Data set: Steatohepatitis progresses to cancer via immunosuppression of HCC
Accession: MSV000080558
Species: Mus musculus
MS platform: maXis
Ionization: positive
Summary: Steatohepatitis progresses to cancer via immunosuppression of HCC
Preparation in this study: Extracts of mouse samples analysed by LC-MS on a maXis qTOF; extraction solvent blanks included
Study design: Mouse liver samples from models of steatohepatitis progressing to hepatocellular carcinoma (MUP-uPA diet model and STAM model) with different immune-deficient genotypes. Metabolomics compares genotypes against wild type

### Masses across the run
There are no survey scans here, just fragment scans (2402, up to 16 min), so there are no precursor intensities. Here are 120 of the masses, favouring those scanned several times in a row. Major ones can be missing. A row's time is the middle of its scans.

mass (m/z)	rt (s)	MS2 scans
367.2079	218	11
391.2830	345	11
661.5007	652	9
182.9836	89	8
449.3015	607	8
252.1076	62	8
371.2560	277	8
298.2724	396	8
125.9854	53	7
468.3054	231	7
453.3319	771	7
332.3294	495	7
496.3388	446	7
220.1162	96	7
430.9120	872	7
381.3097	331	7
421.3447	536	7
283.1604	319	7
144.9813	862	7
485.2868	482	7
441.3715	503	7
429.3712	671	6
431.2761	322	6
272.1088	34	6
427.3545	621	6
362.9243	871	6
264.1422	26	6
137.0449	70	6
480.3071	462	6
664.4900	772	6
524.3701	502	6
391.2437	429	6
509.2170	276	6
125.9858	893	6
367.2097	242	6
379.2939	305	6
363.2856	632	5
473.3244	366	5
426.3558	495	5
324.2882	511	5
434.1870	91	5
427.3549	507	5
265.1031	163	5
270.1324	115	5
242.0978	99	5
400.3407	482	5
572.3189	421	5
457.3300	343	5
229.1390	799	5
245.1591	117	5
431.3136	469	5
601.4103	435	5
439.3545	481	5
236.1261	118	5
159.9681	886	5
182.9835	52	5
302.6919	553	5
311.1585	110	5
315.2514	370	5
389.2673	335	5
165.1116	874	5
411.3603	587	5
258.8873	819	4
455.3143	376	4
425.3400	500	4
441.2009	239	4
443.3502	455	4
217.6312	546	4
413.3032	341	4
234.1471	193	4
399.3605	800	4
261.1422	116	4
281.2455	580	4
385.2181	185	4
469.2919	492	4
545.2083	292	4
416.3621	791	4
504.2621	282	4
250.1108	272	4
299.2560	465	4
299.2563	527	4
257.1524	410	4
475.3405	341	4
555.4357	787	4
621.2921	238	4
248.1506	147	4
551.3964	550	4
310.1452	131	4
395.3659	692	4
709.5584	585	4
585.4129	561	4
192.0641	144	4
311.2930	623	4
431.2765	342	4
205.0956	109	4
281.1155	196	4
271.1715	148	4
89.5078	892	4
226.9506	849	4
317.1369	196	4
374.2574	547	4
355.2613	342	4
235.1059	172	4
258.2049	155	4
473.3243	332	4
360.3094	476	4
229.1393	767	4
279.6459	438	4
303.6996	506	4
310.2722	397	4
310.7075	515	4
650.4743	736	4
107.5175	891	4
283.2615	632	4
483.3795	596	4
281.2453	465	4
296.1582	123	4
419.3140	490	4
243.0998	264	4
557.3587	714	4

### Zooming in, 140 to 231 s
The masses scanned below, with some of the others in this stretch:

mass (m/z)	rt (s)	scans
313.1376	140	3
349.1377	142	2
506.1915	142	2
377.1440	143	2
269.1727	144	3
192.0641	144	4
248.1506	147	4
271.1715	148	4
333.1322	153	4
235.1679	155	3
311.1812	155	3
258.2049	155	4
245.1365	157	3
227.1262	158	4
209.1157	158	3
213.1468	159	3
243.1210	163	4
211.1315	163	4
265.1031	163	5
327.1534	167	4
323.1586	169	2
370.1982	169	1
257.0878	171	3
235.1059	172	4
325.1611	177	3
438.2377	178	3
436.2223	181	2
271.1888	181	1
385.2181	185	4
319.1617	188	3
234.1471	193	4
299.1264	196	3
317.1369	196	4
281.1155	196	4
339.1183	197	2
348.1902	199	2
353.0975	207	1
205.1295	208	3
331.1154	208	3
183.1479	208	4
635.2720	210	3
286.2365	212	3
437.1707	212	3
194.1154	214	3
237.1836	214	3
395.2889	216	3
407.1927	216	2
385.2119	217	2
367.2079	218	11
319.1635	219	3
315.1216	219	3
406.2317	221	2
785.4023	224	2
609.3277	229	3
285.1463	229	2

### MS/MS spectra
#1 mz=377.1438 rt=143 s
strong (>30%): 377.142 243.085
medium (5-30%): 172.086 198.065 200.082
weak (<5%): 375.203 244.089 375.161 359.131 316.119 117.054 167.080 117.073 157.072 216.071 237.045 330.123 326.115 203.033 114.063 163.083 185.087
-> Fragments: 198.065 C11H8N3O+, 172.086 C10H10N3+. [M+H]+ of C17H20N4O6; best candidate, uncertain: Riboflavin, Cc1cc2nc3c(=O)[nH]c(=O)nc-3n(CC(O)C(O)C(O)CO)c2cc1C. Estimated probability 0.60. Class: Pteridines and derivatives.
Structure candidates for C17H20N4O6 [M+H]+, most likely first: Riboflavin, Cc1cc2nc3c(=O)[nH]c(=O)nc-3n(CC(O)C(O)C(O)CO)c2cc1C 60%; Cc1cc2nc(-c3nnco3)c(=O)n(CC(O)C(O)C(O)CO)c2cc1C 11%; Cc1cc2nc3[nH]c(=O)n(CC(O)C(O)C(O)CO)c(=O)c3nc2cc1C 8%; Cc1cccc2c1nc1c(=O)n(C)c(=O)nc-1n2CC(O)C(O)C(O)CO 8%; not listed 13%

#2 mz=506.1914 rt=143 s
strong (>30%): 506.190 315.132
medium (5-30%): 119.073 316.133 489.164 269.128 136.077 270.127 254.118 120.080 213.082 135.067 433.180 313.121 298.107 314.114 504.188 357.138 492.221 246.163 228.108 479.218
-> Mass differences fit NH3 to 489.164. Likely formula C27H27N3O7 ([M+H]+, ion C27H28N3O7+). Estimated probability 0.92. Class: Carboxylic acids and derivatives. This scan alone may not settle the call.
Structure candidates for C27H27N3O7 [M+H]+, most likely first: NC1Cc2ccc(O)c(c2)Oc2ccc(cc2)CC(C(=O)O)NC(=O)C(Cc2ccc(O)cc2)NC1=O (in silico) 13%; not listed 87%

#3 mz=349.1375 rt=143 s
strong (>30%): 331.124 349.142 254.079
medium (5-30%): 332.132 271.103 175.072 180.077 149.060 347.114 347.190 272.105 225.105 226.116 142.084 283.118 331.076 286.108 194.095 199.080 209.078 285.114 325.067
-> Mass differences fit H2O to 331.124. Best ion formula, uncertain: C17H21N2O6+. This scan alone may not settle the call.

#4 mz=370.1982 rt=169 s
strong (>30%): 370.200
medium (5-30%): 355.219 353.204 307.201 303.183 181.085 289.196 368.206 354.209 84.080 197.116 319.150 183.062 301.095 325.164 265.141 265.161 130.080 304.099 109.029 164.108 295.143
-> Small ions: 84.080 C5H10N+. Commonly read as 84.080 (lysine or pipecolate immonium), though other structures fit. No confident formula. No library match.

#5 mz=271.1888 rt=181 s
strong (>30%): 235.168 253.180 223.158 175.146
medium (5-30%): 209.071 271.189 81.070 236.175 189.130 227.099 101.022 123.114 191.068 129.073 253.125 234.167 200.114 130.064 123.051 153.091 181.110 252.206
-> Mass differences fit H2O to 253.180, 2 H2O to 235.168. Best ion formula, uncertain: C15H27O4+. This scan alone may not settle the call.

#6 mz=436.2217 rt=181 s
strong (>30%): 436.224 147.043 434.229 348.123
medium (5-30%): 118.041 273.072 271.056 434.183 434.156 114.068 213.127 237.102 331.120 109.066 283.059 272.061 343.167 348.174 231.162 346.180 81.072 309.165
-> Best ion formula, uncertain: C25H30N3O4+. This scan alone may not settle the call. Estimated probability 0.76.

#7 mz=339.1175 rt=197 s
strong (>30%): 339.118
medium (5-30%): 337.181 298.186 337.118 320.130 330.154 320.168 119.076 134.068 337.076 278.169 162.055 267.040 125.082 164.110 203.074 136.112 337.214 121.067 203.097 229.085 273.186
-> Best ion formula, uncertain: C18H20NaO5+. Another ion of the same compound would help confirm this. Some main peaks are unassigned, so the spectrum may be mixed.

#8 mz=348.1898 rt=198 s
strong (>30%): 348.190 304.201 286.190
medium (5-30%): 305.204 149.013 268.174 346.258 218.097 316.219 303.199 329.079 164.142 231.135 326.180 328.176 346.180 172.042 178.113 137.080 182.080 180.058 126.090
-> Mass differences fit CO2 to 304.201. No confident formula. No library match.

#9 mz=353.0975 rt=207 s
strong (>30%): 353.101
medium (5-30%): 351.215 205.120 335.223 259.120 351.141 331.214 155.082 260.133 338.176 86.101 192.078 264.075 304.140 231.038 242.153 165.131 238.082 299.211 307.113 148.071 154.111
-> Best ion formula, uncertain: C18H18NaO6+. Another ion of the same compound would help confirm this. Some main peaks are unassigned, so the spectrum may be mixed.

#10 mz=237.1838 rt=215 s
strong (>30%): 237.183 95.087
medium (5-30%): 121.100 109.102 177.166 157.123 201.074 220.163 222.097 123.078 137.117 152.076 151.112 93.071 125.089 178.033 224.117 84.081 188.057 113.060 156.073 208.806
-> Small ions: 109.102 C8H13+, 95.087 C7H11+, 93.071 C7H9+. No confident formula. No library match.

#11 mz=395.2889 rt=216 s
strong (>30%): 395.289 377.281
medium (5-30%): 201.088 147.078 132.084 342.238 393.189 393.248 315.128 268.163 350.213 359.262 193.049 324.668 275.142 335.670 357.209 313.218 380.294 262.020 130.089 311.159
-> Best ion formula, uncertain: C22H39N2O4+. This scan alone may not settle the call. Some main peaks are unassigned, so the spectrum may be mixed.

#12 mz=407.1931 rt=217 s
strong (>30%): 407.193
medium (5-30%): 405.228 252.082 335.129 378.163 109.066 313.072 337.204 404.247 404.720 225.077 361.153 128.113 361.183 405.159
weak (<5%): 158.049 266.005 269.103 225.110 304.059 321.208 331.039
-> Mass differences fit C2H6O to 361.153. Best ion formula, uncertain: C22H28N2NaO4+. Another ion of the same compound would help confirm this.

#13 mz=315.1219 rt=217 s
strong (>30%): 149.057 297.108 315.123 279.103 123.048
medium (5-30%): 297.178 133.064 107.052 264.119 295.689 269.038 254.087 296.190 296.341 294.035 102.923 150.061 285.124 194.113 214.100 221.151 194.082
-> Fragment formulas: 279.103 C18H15O3+, 133.064 C9H9O+. Best ion formula, uncertain: C18H19O5+. Some main peaks are unassigned, so the spectrum may be mixed.

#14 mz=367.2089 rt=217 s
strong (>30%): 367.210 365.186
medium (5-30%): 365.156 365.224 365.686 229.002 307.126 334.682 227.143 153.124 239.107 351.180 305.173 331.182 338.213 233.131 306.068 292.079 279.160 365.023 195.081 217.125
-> Best ion formula, uncertain: C20H31O6+. This scan alone may not settle the call. Some main peaks are unassigned, so the spectrum may be mixed.

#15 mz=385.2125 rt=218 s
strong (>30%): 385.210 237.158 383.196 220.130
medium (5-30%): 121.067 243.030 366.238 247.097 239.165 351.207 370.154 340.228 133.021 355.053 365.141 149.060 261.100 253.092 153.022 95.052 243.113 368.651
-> Best ion formula, uncertain: C22H29N2O4+. This scan alone may not settle the call.

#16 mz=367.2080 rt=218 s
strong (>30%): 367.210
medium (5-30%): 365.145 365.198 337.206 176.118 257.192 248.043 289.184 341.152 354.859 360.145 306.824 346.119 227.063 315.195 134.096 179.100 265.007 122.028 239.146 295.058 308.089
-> Best ion formula, uncertain: C20H31O6+. This scan alone may not settle the call.

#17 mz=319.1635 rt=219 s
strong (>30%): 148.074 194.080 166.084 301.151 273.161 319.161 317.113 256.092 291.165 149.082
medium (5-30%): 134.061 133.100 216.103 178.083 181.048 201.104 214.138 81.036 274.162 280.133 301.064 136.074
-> Mass differences fit H2O to 301.151. Likely formula C17H22N2O4 ([M+H]+, ion C17H23N2O4+). This scan alone may not settle the call. Estimated probability 0.77.
Structure candidates for C17H22N2O4 [M+H]+, most likely first: CCc1c(Cc2[nH]c(C(=O)O)c(C)c2CC)[nH]c(C(=O)O)c1C 17%; not listed 83%

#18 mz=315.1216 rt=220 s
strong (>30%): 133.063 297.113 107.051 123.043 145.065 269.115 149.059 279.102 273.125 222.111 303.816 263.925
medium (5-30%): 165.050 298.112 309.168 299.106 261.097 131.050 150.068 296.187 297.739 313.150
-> Mass differences fit H2O to 297.113, 2 H2O to 279.102, CH2O2 to 269.115. No confident formula. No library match.

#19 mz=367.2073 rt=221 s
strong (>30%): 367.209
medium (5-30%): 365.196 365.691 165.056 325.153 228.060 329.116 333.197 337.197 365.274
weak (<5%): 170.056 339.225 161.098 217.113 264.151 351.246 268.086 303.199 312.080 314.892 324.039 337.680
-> Mass differences fit CH2O to 337.197. No confident formula. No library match.

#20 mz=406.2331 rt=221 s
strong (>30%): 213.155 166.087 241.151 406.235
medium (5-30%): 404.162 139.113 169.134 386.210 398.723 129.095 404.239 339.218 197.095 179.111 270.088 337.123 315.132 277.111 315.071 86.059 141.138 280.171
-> Best ion formula, uncertain: C21H32N3O5+. This scan alone may not settle the call.

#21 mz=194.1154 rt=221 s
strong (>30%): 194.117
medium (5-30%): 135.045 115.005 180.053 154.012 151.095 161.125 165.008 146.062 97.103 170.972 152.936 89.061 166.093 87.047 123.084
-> Best ion formula, uncertain: C11H16NO2+. This scan alone may not settle the call.

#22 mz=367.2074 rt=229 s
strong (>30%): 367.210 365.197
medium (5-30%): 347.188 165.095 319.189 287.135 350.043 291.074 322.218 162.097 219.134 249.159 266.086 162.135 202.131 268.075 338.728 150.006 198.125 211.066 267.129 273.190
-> Best ion formula, uncertain: C20H31O6+. This scan alone may not settle the call. Some main peaks are unassigned, so the spectrum may be mixed.

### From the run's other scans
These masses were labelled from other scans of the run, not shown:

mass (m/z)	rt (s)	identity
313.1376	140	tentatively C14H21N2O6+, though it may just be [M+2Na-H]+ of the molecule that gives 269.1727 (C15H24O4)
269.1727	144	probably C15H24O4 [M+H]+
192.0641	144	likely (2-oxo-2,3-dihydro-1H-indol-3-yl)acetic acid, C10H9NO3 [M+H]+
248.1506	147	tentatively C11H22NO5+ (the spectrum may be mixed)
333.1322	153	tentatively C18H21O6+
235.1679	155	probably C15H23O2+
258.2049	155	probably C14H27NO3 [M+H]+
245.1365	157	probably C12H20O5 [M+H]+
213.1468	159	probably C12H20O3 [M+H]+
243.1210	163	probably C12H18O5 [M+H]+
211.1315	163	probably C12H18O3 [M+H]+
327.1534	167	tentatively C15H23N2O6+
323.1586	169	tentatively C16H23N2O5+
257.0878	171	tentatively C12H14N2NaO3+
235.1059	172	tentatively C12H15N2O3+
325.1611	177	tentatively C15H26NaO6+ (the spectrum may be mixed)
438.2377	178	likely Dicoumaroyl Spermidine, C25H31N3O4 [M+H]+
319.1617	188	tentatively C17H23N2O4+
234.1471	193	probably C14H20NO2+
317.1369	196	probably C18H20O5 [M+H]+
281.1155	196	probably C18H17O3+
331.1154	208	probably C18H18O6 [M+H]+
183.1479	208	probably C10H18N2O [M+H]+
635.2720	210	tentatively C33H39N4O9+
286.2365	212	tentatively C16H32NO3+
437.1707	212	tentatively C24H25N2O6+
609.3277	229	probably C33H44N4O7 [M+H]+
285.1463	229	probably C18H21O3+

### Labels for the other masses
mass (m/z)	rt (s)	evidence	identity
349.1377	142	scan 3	tentatively C17H21N2O6+
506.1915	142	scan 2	probably C27H27N3O7 [M+H]+
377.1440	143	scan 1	tentatively Riboflavin, C17H20N4O6 [M+H]+
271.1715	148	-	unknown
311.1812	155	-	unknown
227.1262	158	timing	probably [M+H-H2O]+ of the molecule that gives 245.1365 (C12H20O5)
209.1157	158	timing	probably [M+H-2H2O]+ of the molecule that gives 245.1365 (C12H20O5)
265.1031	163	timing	probably [M+Na]+ of the molecule that gives 243.1210 (C12H18O5)
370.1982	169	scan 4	unknown
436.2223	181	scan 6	tentatively C25H30N3O4+
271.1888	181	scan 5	tentatively C15H27O4+
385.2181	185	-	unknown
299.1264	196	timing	probably [M+H-H2O]+ of the molecule that gives 317.1369 (C18H20O5)
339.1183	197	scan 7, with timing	probably [M+Na]+ of the molecule that gives 317.1369 (C18H20O5)
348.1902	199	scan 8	unknown
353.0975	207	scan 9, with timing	probably [M+Na]+ of the molecule that gives 331.1154 (C18H18O6)
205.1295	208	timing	probably [M+Na]+ of the molecule that gives 183.1479 (C10H18N2O)
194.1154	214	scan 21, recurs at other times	tentatively C11H16NO2+ (perhaps background, or a peak's tail)
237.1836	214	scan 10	unknown
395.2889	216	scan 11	tentatively C22H39N2O4+ (the spectrum may be mixed)
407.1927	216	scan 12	tentatively C22H28N2NaO4+
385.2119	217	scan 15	tentatively C22H29N2O4+
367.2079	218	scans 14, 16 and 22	tentatively C20H31O6+ (the spectrum may be mixed)
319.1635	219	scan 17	probably C17H22N2O4 [M+H]+
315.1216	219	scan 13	tentatively C18H19O5+ (the spectrum may be mixed)
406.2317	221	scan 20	tentatively C21H32N3O5+
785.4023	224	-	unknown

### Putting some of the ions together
- At 157 s, 3 masses probably come from one molecule, C12H20O5: 245.1365 [M+H]+, 227.1262 [M+H-H2O]+ and 209.1157 [M+H-2H2O]+.
- At 163 s, 2 masses probably come from one molecule, C12H18O5: 243.1210 [M+H]+ and 265.1031 [M+Na]+.
- At 196 s, 3 masses probably come from one molecule, C18H20O5: 317.1369 [M+H]+, 339.1183 [M+Na]+ and 299.1264 [M+H-H2O]+.
- At 208 s, 2 masses probably come from one molecule, C18H18O6: 331.1154 [M+H]+ and 353.0975 [M+Na]+.
- At 208 s, 2 masses probably come from one molecule, C10H18N2O: 183.1479 [M+H]+ and 205.1295 [M+Na]+.